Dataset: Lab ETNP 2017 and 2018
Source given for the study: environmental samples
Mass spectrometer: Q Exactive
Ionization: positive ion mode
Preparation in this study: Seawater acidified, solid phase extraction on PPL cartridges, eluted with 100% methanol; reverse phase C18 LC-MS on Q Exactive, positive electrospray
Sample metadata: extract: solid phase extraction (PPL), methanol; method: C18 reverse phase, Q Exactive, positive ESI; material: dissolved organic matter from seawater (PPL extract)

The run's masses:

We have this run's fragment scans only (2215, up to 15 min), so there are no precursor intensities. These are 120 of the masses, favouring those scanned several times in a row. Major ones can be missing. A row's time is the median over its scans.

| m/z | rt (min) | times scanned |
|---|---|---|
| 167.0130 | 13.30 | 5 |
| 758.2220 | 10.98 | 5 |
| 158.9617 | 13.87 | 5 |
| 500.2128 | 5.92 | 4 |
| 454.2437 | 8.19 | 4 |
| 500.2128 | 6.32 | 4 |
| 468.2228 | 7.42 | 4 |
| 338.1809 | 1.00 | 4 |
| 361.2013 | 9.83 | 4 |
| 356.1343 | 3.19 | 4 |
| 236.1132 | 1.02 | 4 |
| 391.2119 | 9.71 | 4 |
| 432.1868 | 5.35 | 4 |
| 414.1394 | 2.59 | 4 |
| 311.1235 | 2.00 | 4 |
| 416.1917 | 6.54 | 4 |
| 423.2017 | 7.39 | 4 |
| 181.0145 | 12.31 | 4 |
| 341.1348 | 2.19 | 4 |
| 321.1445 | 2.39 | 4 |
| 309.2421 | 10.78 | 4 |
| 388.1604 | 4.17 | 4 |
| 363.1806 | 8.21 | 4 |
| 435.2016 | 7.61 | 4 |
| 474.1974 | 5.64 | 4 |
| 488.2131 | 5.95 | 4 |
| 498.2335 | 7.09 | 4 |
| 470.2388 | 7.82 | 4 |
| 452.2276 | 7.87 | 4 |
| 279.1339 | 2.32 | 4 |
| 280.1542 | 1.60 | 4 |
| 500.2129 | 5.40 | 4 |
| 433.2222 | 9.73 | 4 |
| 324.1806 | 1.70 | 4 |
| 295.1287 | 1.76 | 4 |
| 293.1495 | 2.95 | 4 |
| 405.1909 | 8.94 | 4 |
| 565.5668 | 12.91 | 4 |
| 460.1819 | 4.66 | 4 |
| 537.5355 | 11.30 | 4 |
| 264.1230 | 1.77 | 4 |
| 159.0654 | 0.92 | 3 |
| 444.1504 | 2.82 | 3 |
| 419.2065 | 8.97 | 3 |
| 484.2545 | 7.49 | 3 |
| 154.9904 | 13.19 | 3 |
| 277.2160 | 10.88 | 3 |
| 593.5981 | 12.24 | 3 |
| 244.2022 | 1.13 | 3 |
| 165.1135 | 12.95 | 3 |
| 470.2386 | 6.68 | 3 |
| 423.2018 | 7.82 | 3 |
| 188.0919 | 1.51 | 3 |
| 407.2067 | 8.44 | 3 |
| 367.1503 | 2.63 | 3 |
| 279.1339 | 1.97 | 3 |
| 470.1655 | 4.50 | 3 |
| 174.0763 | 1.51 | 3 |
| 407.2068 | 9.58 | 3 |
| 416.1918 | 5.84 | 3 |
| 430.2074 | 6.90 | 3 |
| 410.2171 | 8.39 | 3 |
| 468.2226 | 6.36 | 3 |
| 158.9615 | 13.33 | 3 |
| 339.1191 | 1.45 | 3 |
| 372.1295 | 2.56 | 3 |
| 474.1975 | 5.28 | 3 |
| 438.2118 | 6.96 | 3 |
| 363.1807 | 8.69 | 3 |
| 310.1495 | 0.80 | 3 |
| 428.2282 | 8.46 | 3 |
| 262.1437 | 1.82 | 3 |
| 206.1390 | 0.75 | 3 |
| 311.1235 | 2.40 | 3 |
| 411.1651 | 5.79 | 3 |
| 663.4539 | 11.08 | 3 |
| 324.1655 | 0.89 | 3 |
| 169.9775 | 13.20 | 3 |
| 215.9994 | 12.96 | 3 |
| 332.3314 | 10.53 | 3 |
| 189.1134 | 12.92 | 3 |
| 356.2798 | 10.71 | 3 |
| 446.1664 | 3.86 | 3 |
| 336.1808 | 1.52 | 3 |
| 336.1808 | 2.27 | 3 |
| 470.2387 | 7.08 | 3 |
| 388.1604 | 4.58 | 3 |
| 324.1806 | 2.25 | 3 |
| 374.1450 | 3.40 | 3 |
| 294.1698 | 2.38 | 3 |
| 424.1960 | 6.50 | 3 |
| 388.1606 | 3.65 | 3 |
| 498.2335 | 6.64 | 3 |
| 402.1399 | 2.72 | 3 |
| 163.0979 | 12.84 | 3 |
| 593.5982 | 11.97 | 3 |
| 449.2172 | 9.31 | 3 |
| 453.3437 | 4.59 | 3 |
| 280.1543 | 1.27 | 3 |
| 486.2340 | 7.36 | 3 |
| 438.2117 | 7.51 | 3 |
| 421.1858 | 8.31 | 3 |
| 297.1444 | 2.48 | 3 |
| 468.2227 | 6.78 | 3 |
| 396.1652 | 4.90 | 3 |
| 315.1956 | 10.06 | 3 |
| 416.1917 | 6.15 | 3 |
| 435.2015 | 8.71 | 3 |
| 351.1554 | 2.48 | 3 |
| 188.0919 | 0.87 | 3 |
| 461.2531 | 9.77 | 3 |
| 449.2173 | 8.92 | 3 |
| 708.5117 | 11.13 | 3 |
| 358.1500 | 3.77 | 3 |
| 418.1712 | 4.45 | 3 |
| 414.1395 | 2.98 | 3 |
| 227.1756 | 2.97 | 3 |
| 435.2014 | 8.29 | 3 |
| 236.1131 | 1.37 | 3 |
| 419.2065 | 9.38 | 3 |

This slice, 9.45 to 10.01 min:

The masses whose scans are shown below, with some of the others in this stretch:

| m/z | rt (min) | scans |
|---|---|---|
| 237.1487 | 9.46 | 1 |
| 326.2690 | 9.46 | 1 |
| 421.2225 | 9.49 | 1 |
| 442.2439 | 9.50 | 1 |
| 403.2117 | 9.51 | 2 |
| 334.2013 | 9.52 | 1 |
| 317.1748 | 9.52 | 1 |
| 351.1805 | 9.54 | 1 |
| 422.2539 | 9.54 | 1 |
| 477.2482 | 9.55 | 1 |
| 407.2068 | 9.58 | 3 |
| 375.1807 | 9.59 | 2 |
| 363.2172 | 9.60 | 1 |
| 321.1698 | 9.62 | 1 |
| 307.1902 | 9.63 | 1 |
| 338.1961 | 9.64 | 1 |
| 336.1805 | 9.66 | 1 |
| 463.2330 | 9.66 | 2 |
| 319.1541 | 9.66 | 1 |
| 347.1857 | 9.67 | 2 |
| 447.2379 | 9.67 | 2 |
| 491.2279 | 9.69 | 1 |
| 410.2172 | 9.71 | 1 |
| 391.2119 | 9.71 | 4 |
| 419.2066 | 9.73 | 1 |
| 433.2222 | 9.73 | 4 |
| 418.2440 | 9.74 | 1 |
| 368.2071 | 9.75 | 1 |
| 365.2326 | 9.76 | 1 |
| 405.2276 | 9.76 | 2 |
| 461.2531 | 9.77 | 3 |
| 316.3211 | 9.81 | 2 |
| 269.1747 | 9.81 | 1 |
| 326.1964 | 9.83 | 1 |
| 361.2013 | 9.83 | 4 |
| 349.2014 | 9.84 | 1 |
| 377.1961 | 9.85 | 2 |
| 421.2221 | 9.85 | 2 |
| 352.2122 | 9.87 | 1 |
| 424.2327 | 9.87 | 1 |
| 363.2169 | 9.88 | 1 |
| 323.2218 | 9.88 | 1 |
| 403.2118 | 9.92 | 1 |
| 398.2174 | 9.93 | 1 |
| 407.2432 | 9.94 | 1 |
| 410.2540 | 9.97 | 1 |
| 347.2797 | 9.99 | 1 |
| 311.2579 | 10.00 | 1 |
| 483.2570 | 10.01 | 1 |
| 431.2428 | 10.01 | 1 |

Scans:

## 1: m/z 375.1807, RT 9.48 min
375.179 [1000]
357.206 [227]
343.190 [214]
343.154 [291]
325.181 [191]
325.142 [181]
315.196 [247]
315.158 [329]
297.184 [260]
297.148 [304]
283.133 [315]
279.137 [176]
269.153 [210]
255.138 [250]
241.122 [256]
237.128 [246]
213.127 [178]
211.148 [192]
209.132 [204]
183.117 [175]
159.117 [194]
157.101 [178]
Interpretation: Composition C21H27O6+; not identified further.
Annotated peaks:
157.101 C12H13+
159.117 C12H15+
183.117 C14H15+
209.132 C16H17+
211.148 C16H19+
213.127 C15H17O+
237.128 C17H17O+
241.122 C16H17O2+
255.138 C17H19O2+
269.153 C18H21O2+
283.133 C18H19O3+ loss of C3H8O3
297.148 C19H21O3+ loss of C2H6O3
297.184 C20H25O2+ loss of CH2O4
315.158 C19H23O4+ loss of C2H4O2
325.142 C20H21O4+
343.154 C20H23O5+ loss of CH4O
375.179 C21H27O6+ (precursor)

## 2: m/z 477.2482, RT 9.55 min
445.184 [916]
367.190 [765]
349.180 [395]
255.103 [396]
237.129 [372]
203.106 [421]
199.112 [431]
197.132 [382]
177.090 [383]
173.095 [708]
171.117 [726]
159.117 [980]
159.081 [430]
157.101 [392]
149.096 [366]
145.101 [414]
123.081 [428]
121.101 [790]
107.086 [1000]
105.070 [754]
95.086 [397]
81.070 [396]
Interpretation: Composition C26H37O8+; not identified further.
Annotated peaks:
81.070 C6H9+
95.086 C7H11+
105.070 C8H9+
107.086 C8H11+
121.101 C9H13+
123.081 C8H11O+
145.101 C11H13+
149.096 C10H13O+
157.101 C12H13+
159.081 C11H11O+
159.117 C12H15+
171.117 C13H15+
173.095 C12H13O+
197.132 C15H17+
199.112 C14H15O+
203.106 C13H15O2+
255.103 C16H15O3+
349.180 C23H25O3+
367.190 C23H27O4+

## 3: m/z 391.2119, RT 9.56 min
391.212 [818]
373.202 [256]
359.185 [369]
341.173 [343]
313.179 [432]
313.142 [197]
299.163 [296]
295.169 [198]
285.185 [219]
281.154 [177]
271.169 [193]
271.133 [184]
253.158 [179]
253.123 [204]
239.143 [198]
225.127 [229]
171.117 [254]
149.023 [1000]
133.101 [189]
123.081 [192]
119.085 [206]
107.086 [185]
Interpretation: Composition C22H31O6+; not identified further.
Annotated peaks:
107.086 C8H11+
119.085 C9H11+
123.081 C8H11O+
133.101 C10H13+
149.023 C8H5O3+
171.117 C13H15+
225.127 C16H17O+
239.143 C17H19O+
253.158 C18H21O+
271.133 C17H19O3+
271.169 C18H23O2+
281.154 C19H21O2+
285.185 C19H25O2+
295.169 C20H23O2+
313.142 C19H21O4+
313.179 C20H25O3+ loss of C2H6O3
359.185 C21H27O5+ loss of CH4O
373.202 C22H29O5+ loss of H2O
391.212 C22H31O6+ (precursor)

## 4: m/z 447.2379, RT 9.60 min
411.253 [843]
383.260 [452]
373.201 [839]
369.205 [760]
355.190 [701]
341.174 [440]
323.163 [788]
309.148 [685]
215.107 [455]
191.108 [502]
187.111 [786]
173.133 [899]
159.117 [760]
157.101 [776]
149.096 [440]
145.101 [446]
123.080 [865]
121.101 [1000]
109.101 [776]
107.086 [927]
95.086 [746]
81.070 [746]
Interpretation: Composition C25H35O7+; not identified further.
Possible structures (probability):
COC1C(=O)C2(C)C(OC)CC3OCC3(OC(C)=O)C2C(OC)C2(O)CC(O)C(C)=C1C2(C)C as [M+H-2H2O]+, p=0.19
Atranone B, COC1=C(C(C)C)C2CC=C(C)C3OC(C)(O)C4C(=O)OC(=C(C)CCC2(C)OC1=O)C34 as [M+H]+, p=0.10
none of these, p=0.71
Annotated peaks:
81.070 C6H9+
95.086 C7H11+
107.086 C8H11+
109.101 C8H13+
121.101 C9H13+
123.080 C8H11O+
145.101 C11H13+
149.096 C10H13O+
157.101 C12H13+
159.117 C12H15+
173.133 C13H17+
187.111 C13H15O+
215.107 C14H15O2+
341.174 C21H25O4+
355.190 C22H27O4+ loss of C3H8O3
369.205 C23H29O4+ loss of C2H6O3
373.201 C22H29O5+ loss of C3H6O2

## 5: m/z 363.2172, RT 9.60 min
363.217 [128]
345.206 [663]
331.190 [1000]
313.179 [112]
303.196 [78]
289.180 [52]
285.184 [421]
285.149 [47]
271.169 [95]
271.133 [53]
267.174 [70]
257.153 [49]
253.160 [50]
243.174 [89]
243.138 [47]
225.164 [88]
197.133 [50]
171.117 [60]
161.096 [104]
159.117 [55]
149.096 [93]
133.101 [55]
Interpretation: C21H31O5+; most likely C21H30O5 as [M+H]+. No structure assigned.
Annotated peaks:
133.101 C10H13+
149.096 C10H13O+
159.117 C12H15+
161.096 C11H13O+
171.117 C13H15+
197.133 C15H17+
225.164 C17H21+
243.138 C16H19O2+
243.174 C17H23O+
253.160 C18H21O+
257.153 C17H21O2+
267.174 C19H23O+
271.169 C18H23O2+ loss of C3H8O3
285.149 C18H21O3+
285.184 C19H25O2+ loss of C2H6O3
289.180 C18H25O3+ loss of C3H6O2
303.196 C19H27O3+ loss of C2H4O2
313.179 C20H25O3+
331.190 C20H27O4+ loss of CH4O
345.206 C21H29O4+ loss of H2O
363.217 C21H31O5+ (precursor)

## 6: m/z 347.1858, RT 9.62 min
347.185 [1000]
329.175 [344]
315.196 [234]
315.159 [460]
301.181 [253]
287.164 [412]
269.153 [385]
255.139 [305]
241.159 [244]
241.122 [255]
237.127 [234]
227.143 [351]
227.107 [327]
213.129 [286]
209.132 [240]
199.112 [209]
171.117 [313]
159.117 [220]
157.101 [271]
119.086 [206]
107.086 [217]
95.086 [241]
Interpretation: Composition C20H27O5+; not identified further.
Annotated peaks:
95.086 C7H11+
107.086 C8H11+
119.086 C9H11+
157.101 C12H13+
159.117 C12H15+
171.117 C13H15+
199.112 C14H15O+
209.132 C16H17+
227.107 C15H15O2+
227.143 C16H19O+
237.127 C17H17O+
241.122 C16H17O2+
241.159 C17H21O+
255.139 C17H19O2+ loss of C3H8O3
269.153 C18H21O2+ loss of C2H6O3
287.164 C18H23O3+ loss of C2H4O2
301.181 C19H25O3+ loss of CH2O2
315.159 C19H23O4+ loss of CH4O
329.175 C20H25O4+ loss of H2O
347.185 C20H27O5+ (precursor)

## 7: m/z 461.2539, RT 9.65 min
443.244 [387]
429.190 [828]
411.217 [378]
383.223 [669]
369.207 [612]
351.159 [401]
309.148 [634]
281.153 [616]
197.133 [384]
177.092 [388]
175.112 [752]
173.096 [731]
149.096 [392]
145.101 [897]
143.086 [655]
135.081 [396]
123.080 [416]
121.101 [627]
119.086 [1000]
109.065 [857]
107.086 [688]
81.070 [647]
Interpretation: Tentative composition C26H37O7+.
Annotated peaks:
81.070 C6H9+
107.086 C8H11+
109.065 C7H9O+
119.086 C9H11+
121.101 C9H13+
123.080 C8H11O+
135.081 C9H11O+
143.086 C11H11+
145.101 C11H13+
149.096 C10H13O+
173.096 C12H13O+
175.112 C12H15O+
177.092 C11H13O2+
197.133 C15H17+
281.153 C19H21O2+
369.207 C23H29O4+ loss of C3H8O3
383.223 C24H31O4+ loss of C2H6O3
411.217 C25H31O5+
443.244 C26H35O6+ loss of H2O

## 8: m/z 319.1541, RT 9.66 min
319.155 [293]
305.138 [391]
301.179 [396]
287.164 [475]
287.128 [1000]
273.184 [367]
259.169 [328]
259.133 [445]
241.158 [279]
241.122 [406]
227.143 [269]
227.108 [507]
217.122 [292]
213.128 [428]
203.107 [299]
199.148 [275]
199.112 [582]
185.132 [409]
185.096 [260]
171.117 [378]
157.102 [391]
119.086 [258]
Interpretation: Composition C18H23O5+; not identified further.
Annotated peaks:
119.086 C9H11+
157.102 C12H13+
171.117 C13H15+
185.096 C13H13O+
185.132 C14H17+
199.112 C14H15O+
199.148 C15H19+
203.107 C13H15O2+
213.128 C15H17O+
217.122 C14H17O2+
227.108 C15H15O2+ loss of C3H8O3
227.143 C16H19O+ loss of C2H4O4
241.122 C16H17O2+ loss of C2H6O3
241.158 C17H21O+ loss of CH2O4
259.133 C16H19O3+ loss of C2H4O2
287.128 C17H19O4+ loss of CH4O
305.138 C17H21O5+ loss of CH2
319.155 C18H23O5+ (precursor)

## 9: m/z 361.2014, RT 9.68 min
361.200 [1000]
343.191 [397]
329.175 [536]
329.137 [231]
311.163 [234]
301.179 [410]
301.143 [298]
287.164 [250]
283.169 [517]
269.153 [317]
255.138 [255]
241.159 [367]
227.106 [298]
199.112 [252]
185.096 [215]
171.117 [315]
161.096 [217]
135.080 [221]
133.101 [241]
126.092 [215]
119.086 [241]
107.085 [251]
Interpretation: Composition C21H29O5+; not identified further.
Annotated peaks:
107.085 C8H11+
119.086 C9H11+
133.101 C10H13+
135.080 C9H11O+
161.096 C11H13O+
171.117 C13H15+
185.096 C13H13O+
199.112 C14H15O+
227.106 C15H15O2+
241.159 C17H21O+
255.138 C17H19O2+
269.153 C18H21O2+ loss of C3H8O3
283.169 C19H23O2+ loss of C2H6O3
287.164 C18H23O3+ loss of C3H6O2
301.143 C18H21O4+ loss of C3H8O
301.179 C19H25O3+ loss of C2H4O2
311.163 C20H23O3+
329.175 C20H25O4+ loss of CH4O
343.191 C21H27O4+ loss of H2O
361.200 C21H29O5+ (precursor)

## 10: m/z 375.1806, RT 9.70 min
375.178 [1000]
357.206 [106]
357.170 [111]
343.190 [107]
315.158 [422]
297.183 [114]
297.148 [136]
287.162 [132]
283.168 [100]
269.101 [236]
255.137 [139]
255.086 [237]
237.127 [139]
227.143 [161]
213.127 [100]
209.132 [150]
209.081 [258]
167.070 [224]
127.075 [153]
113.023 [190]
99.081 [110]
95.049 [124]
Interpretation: Composition C21H27O6+; not identified further.
Annotated peaks:
95.049 C6H7O+
99.081 C6H11O+
113.023 C5H5O3+
127.075 C7H11O2+
167.070 C9H11O3+
209.081 C11H13O4+
209.132 C16H17+
213.127 C15H17O+
227.143 C16H19O+
237.127 C17H17O+
255.086 C12H15O6+
255.137 C17H19O2+
283.168 C19H23O2+ loss of C2H4O4
297.148 C19H21O3+ loss of C2H6O3
315.158 C19H23O4+ loss of C2H4O2
357.170 C21H25O5+ loss of H2O
375.178 C21H27O6+ (precursor)

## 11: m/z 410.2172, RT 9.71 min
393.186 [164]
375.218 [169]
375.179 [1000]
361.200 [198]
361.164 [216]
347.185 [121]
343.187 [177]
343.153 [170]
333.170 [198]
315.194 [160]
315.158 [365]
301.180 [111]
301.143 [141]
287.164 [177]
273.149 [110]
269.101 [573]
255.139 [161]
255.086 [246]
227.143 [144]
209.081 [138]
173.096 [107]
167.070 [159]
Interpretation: C21H32NO7+; most likely C21H28O7 as [M+NH4]+. No structure assigned.
Annotated peaks:
167.070 C9H11O3+
173.096 C12H13O+
209.081 C11H13O4+
227.143 C16H19O+
255.086 C12H15O6+
269.101 C13H17O6+
273.149 C17H21O3+
287.164 C18H23O3+
301.143 C18H21O4+
301.180 C19H25O3+
315.158 C19H23O4+
315.194 C20H27O3+ loss of CH5NO4
333.170 C19H25O5+ loss of C2H7NO2
343.153 C20H23O5+
347.185 C20H27O5+ loss of CH5NO2
361.164 C20H25O6+
375.179 C21H27O6+ loss of H2O + NH3

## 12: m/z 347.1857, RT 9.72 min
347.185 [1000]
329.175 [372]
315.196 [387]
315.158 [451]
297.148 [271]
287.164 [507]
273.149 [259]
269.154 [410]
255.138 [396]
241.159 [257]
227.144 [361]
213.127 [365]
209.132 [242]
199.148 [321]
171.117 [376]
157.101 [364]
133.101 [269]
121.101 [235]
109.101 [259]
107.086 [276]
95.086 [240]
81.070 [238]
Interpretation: Composition C20H27O5+; not identified further.
Annotated peaks:
81.070 C6H9+
95.086 C7H11+
107.086 C8H11+
109.101 C8H13+
121.101 C9H13+
133.101 C10H13+
157.101 C12H13+
171.117 C13H15+
199.148 C15H19+
209.132 C16H17+
213.127 C15H17O+
227.144 C16H19O+
241.159 C17H21O+
255.138 C17H19O2+ loss of C3H8O3
269.154 C18H21O2+ loss of C2H6O3
273.149 C17H21O3+ loss of C3H6O2
287.164 C18H23O3+ loss of C2H4O2
297.148 C19H21O3+
315.158 C19H23O4+ loss of CH4O
329.175 C20H25O4+ loss of H2O
347.185 C20H27O5+ (precursor)

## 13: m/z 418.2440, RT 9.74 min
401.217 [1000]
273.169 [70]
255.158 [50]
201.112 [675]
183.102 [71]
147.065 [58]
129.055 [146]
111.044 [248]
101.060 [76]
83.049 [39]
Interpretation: Composition C20H36NO8+; not identified further. Class: Carboxylic acids and derivatives.
Annotated peaks:
101.060 C5H9O2+
111.044 C6H7O2+
129.055 C6H9O3+
147.065 C6H11O4+
183.102 C10H15O3+
201.112 C10H17O4+
255.158 C14H23O4+
273.169 C14H25O5+
401.217 C20H33O8+ loss of NH3

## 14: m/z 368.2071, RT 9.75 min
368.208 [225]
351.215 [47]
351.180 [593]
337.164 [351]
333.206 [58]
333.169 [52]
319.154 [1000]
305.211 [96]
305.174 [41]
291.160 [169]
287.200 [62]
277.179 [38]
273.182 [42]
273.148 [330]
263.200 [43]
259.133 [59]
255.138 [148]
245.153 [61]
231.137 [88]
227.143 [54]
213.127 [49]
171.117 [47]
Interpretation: C19H30NO6+; most likely C19H26O6 as [M+NH4]+. No structure assigned.
Annotated peaks:
171.117 C13H15+
227.143 C16H19O+
231.137 C15H19O2+
245.153 C16H21O2+
255.138 C17H19O2+
259.133 C16H19O3+
263.200 C17H27O2+
273.148 C17H21O3+
291.160 C17H23O4+ loss of C2H7NO2
305.174 C18H25O4+ loss of CH5NO2
319.154 C18H23O5+
333.169 C19H25O5+ loss of H2O + NH3
337.164 C18H25O6+ loss of CH5N
351.180 C19H27O6+ loss of NH3
368.208 C19H30NO6+ (precursor)

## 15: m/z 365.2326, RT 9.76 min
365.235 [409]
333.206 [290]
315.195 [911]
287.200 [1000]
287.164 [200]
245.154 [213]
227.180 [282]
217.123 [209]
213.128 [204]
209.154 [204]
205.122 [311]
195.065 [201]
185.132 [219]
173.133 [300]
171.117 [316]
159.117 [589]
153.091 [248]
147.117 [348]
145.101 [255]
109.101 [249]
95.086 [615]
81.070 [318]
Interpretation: Composition C21H33O5+; not identified further.
Annotated peaks:
81.070 C6H9+
95.086 C7H11+
109.101 C8H13+
145.101 C11H13+
147.117 C11H15+
153.091 C9H13O2+
159.117 C12H15+
171.117 C13H15+
173.133 C13H17+
185.132 C14H17+
195.065 C10H11O4+
205.122 C13H17O2+
209.154 C13H21O2+
217.123 C14H17O2+
227.180 C17H23+
245.154 C16H21O2+
287.164 C18H23O3+
287.200 C19H27O2+ loss of C2H6O3
315.195 C20H27O3+
333.206 C20H29O4+ loss of CH4O
365.235 C21H33O5+ (precursor)

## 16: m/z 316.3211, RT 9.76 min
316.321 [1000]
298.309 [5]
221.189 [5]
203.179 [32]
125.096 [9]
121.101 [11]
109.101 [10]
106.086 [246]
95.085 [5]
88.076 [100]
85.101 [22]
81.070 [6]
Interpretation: Composition C19H42NO2+; not identified further.
Annotated peaks:
85.101 C6H13+
109.101 C8H13+
121.101 C9H13+
316.321 C19H42NO2+ (precursor)

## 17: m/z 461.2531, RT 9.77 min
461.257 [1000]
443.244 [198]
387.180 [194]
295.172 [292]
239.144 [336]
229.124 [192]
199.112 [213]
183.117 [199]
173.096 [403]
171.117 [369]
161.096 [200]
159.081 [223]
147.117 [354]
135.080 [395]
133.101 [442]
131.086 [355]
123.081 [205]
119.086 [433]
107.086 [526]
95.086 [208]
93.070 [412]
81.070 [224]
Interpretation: Composition C26H37O7+; not identified further.
Annotated peaks:
81.070 C6H9+
93.070 C7H9+
95.086 C7H11+
107.086 C8H11+
119.086 C9H11+
123.081 C8H11O+
131.086 C10H11+
133.101 C10H13+
135.080 C9H11O+
147.117 C11H15+
159.081 C11H11O+
161.096 C11H13O+
171.117 C13H15+
173.096 C12H13O+
183.117 C14H15+
199.112 C14H15O+
239.144 C17H19O+
387.180 C22H27O6+ loss of C4H10O
443.244 C26H35O6+ loss of H2O
461.257 C26H37O7+ (precursor)

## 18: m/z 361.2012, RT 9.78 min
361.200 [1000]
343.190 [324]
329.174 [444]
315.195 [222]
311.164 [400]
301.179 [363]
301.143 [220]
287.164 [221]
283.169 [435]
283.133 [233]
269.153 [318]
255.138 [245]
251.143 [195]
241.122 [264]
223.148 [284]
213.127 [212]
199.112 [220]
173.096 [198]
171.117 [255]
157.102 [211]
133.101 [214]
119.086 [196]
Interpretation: Composition C21H29O5+; not identified further.
Annotated peaks:
119.086 C9H11+
133.101 C10H13+
157.102 C12H13+
171.117 C13H15+
173.096 C12H13O+
199.112 C14H15O+
213.127 C15H17O+
223.148 C17H19+
241.122 C16H17O2+
251.143 C18H19O+
255.138 C17H19O2+
269.153 C18H21O2+ loss of C3H8O3
283.133 C18H19O3+
283.169 C19H23O2+ loss of C2H6O3
287.164 C18H23O3+ loss of C3H6O2
301.143 C18H21O4+ loss of C3H8O
301.179 C19H25O3+ loss of C2H4O2
311.164 C20H23O3+
315.195 C20H27O3+ loss of CH2O2
329.174 C20H25O4+ loss of CH4O
343.190 C21H27O4+ loss of H2O
361.200 C21H29O5+ (precursor)

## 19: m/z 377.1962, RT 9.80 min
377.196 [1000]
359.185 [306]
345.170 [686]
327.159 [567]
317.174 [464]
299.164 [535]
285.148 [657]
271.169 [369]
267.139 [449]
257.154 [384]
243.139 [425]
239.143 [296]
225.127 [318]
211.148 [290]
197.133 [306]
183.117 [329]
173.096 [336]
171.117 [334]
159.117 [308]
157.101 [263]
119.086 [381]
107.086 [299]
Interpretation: C21H29O6+; most likely C21H28O6 as [M+H]+. No structure assigned.
Annotated peaks:
107.086 C8H11+
119.086 C9H11+
157.101 C12H13+
159.117 C12H15+
171.117 C13H15+
173.096 C12H13O+
183.117 C14H15+
197.133 C15H17+
211.148 C16H19+
225.127 C16H17O+
239.143 C17H19O+
243.139 C16H19O2+
257.154 C17H21O2+
267.139 C18H19O2+
271.169 C18H23O2+
285.148 C18H21O3+ loss of C3H8O3
299.164 C19H23O3+ loss of C2H6O3
317.174 C19H25O4+ loss of C2H4O2
327.159 C20H23O4+
345.170 C20H25O5+ loss of CH4O
359.185 C21H27O5+ loss of H2O
377.196 C21H29O6+ (precursor)

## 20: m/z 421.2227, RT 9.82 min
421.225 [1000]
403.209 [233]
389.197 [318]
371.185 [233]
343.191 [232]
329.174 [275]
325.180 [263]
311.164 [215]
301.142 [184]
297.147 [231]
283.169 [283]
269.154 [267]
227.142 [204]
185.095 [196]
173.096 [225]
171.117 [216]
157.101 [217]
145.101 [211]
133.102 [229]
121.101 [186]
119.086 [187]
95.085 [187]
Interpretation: Composition C23H33O7+; not identified further.
Annotated peaks:
95.085 C7H11+
119.086 C9H11+
121.101 C9H13+
133.102 C10H13+
145.101 C11H13+
157.101 C12H13+
171.117 C13H15+
173.096 C12H13O+
185.095 C13H13O+
227.142 C16H19O+
269.154 C18H21O2+
283.169 C19H23O2+
311.164 C20H23O3+
325.180 C21H25O3+
329.174 C20H25O4+ loss of C3H8O3
343.191 C21H27O4+ loss of C2H6O3
371.185 C22H27O5+
389.197 C22H29O6+ loss of CH4O
421.225 C23H33O7+ (precursor)

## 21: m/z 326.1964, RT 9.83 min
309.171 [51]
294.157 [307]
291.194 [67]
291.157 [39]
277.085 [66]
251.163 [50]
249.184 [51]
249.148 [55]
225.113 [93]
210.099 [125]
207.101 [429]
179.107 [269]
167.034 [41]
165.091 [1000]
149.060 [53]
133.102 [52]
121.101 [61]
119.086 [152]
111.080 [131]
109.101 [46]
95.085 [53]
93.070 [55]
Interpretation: Composition C17H28NO5+; not identified further.
Annotated peaks:
93.070 C7H9+
95.085 C7H11+
109.101 C8H13+
111.080 C7H11O+
119.086 C9H11+
121.101 C9H13+
133.102 C10H13+
149.060 C9H9O2+
165.091 C10H13O2+
167.034 C8H7O4+
179.107 C11H15O2+
207.101 C12H15O3+
225.113 C12H17O4+
249.148 C15H21O3+ loss of C2H7NO2
249.184 C16H25O2+ loss of CH3NO3

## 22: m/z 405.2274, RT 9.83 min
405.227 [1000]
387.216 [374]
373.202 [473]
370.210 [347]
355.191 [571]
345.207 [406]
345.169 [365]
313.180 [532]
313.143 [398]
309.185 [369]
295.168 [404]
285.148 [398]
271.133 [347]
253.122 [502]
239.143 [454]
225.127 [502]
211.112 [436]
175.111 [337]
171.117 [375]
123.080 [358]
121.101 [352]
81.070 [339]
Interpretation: Composition C23H33O6+; not identified further.
Annotated peaks:
81.070 C6H9+
121.101 C9H13+
123.080 C8H11O+
171.117 C13H15+
175.111 C12H15O+
211.112 C15H15O+
225.127 C16H17O+
239.143 C17H19O+
271.133 C17H19O3+
285.148 C18H21O3+
295.168 C20H23O2+
309.185 C21H25O2+
313.180 C20H25O3+ loss of C3H8O3
345.169 C20H25O5+ loss of C3H8O
345.207 C21H29O4+ loss of C2H4O2
355.191 C22H27O4+
373.202 C22H29O5+ loss of CH4O
387.216 C23H31O5+ loss of H2O
405.227 C23H33O6+ (precursor)

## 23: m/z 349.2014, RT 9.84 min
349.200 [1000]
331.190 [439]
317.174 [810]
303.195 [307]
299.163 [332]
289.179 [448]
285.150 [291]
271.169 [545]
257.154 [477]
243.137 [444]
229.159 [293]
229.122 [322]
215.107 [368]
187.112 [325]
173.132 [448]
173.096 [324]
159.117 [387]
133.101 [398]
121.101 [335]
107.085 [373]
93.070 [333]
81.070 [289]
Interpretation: Composition C20H29O5+; not identified further.
Annotated peaks:
81.070 C6H9+
93.070 C7H9+
107.085 C8H11+
121.101 C9H13+
133.101 C10H13+
159.117 C12H15+
173.096 C12H13O+
173.132 C13H17+
187.112 C13H15O+
215.107 C14H15O2+
229.122 C15H17O2+
229.159 C16H21O+
257.154 C17H21O2+ loss of C3H8O3
271.169 C18H23O2+ loss of C2H6O3
285.150 C18H21O3+
289.179 C18H25O3+ loss of C2H4O2
299.163 C19H23O3+
303.195 C19H27O3+ loss of CH2O2
317.174 C19H25O4+ loss of CH4O
331.190 C20H27O4+ loss of H2O
349.200 C20H29O5+ (precursor)

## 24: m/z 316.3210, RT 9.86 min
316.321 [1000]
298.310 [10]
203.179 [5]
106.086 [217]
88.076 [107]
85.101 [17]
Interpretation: Composition C19H42NO2+; not identified further.
Annotated peaks:
85.101 C6H13+
298.310 C19H40NO+ loss of H2O
316.321 C19H42NO2+ (precursor)

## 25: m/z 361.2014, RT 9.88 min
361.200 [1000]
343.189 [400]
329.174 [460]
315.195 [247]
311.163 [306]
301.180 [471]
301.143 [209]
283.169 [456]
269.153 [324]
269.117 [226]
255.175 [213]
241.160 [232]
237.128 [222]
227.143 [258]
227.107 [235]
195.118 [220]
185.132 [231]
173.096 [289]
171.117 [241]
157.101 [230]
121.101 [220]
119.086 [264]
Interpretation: Composition C21H29O5+; not identified further.
Annotated peaks:
119.086 C9H11+
121.101 C9H13+
157.101 C12H13+
171.117 C13H15+
173.096 C12H13O+
185.132 C14H17+
195.118 C15H15+
227.107 C15H15O2+
227.143 C16H19O+
241.160 C17H21O+
255.175 C18H23O+
269.153 C18H21O2+ loss of C3H8O3
283.169 C19H23O2+ loss of C2H6O3
301.143 C18H21O4+ loss of C3H8O
301.180 C19H25O3+ loss of C2H4O2
311.163 C20H23O3+
315.195 C20H27O3+ loss of CH2O2
329.174 C20H25O4+ loss of CH4O
343.189 C21H27O4+ loss of H2O
361.200 C21H29O5+ (precursor)

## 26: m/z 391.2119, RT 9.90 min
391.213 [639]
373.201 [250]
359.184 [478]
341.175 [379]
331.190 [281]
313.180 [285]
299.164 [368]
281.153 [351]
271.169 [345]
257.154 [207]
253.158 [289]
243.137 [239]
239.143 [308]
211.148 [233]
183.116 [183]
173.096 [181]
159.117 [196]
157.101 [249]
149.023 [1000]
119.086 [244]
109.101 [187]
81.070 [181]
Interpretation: Composition C22H31O6+; not identified further.
Annotated peaks:
81.070 C6H9+
109.101 C8H13+
119.086 C9H11+
149.023 C8H5O3+
157.101 C12H13+
159.117 C12H15+
173.096 C12H13O+
183.116 C14H15+
211.148 C16H19+
239.143 C17H19O+
243.137 C16H19O2+
253.158 C18H21O+
257.154 C17H21O2+
271.169 C18H23O2+
281.153 C19H21O2+
299.164 C19H23O3+ loss of C3H8O3
313.180 C20H25O3+ loss of C2H6O3
331.190 C20H27O4+ loss of C2H4O2
341.175 C21H25O4+
359.184 C21H27O5+ loss of CH4O
373.201 C22H29O5+ loss of H2O
391.213 C22H31O6+ (precursor)

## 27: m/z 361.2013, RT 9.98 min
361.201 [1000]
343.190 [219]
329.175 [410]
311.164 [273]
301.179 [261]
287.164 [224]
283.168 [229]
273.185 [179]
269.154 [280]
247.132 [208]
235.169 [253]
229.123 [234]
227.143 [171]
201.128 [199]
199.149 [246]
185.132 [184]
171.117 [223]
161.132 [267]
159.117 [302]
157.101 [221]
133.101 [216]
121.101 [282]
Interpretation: Composition C21H29O5+; not identified further.
Annotated peaks:
121.101 C9H13+
133.101 C10H13+
157.101 C12H13+
159.117 C12H15+
161.132 C12H17+
171.117 C13H15+
185.132 C14H17+
199.149 C15H19+
201.128 C14H17O+
227.143 C16H19O+
229.123 C15H17O2+
235.169 C15H23O2+
269.154 C18H21O2+ loss of C3H8O3
273.185 C18H25O2+ loss of C3H4O3
283.168 C19H23O2+ loss of C2H6O3
287.164 C18H23O3+ loss of C3H6O2
311.164 C20H23O3+
329.175 C20H25O4+ loss of CH4O
343.190 C21H27O4+ loss of H2O
361.201 C21H29O5+ (precursor)

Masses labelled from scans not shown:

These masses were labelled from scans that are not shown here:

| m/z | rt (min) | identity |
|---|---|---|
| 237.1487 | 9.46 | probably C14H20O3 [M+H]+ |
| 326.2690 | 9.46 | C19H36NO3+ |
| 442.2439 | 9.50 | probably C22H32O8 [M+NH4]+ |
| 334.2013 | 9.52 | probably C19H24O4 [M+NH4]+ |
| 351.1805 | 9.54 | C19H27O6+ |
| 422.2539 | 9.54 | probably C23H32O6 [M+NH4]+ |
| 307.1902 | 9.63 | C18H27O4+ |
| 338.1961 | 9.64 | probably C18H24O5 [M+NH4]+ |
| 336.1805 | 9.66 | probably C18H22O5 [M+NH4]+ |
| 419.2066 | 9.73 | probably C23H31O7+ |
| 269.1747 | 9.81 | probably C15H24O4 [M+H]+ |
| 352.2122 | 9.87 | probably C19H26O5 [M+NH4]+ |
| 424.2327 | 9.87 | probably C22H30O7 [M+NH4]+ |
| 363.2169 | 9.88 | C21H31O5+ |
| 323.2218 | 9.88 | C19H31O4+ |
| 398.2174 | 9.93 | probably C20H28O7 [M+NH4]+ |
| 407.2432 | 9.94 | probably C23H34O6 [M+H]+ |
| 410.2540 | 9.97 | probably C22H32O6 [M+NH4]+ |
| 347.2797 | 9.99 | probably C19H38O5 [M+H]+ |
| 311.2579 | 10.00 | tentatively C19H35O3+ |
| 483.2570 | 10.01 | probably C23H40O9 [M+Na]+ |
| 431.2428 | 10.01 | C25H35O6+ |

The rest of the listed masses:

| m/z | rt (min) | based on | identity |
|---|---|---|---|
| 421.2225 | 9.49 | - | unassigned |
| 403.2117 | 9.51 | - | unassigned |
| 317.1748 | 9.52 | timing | probably [M+H]+ of the molecule that gives 334.2013 (C19H24O4) |
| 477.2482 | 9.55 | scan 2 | C26H37O8+ |
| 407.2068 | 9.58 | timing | probably [M+H-H2O]+ of the molecule that gives 442.2439 (C22H32O8) |
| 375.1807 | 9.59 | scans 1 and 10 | C21H27O6+ |
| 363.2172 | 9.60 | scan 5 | probably C21H30O5 [M+H]+ |
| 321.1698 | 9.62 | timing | probably [M+H]+ of the molecule that gives 338.1961 (C18H24O5) |
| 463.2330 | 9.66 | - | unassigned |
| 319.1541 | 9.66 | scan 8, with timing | probably [M+H]+ of the molecule that gives 336.1805 (C18H22O5) |
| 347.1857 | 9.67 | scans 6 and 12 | C20H27O5+ |
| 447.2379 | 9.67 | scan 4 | C25H35O7+ |
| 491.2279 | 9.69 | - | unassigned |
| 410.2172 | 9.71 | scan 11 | probably C21H28O7 [M+NH4]+ |
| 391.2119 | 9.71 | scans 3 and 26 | C22H31O6+ |
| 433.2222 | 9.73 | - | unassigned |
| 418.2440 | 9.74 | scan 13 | C20H36NO8+ |
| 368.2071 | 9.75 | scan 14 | probably C19H26O6 [M+NH4]+ |
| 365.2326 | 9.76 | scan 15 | C21H33O5+ |
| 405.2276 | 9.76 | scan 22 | C23H33O6+ |
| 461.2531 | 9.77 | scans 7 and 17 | tentatively C26H37O7+ |
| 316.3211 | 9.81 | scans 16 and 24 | C19H42NO2+ |
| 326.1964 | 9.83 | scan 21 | C17H28NO5+ |
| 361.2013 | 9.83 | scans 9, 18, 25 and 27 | C21H29O5+ |
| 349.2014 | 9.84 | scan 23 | C20H29O5+ |
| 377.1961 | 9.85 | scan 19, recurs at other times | probably C21H28O6 [M+H]+ (perhaps background, or a peak's tail) |
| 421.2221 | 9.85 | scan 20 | C23H33O7+ |
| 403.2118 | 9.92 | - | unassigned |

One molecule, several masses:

- At 9.50 min, 2 masses probably come from one molecule, C22H32O8: 442.2439 [M+NH4]+ and 407.2068 [M+H-H2O]+.
- At 9.52 min, 2 masses probably come from one molecule, C19H24O4: 334.2013 [M+NH4]+ and 317.1748 [M+H]+.
- At 9.64 min, 2 masses probably come from one molecule, C18H24O5: 338.1961 [M+NH4]+ and 321.1698 [M+H]+.
- At 9.66 min, 2 masses probably come from one molecule, C18H22O5: 336.1805 [M+NH4]+ and 319.1541 [M+H]+.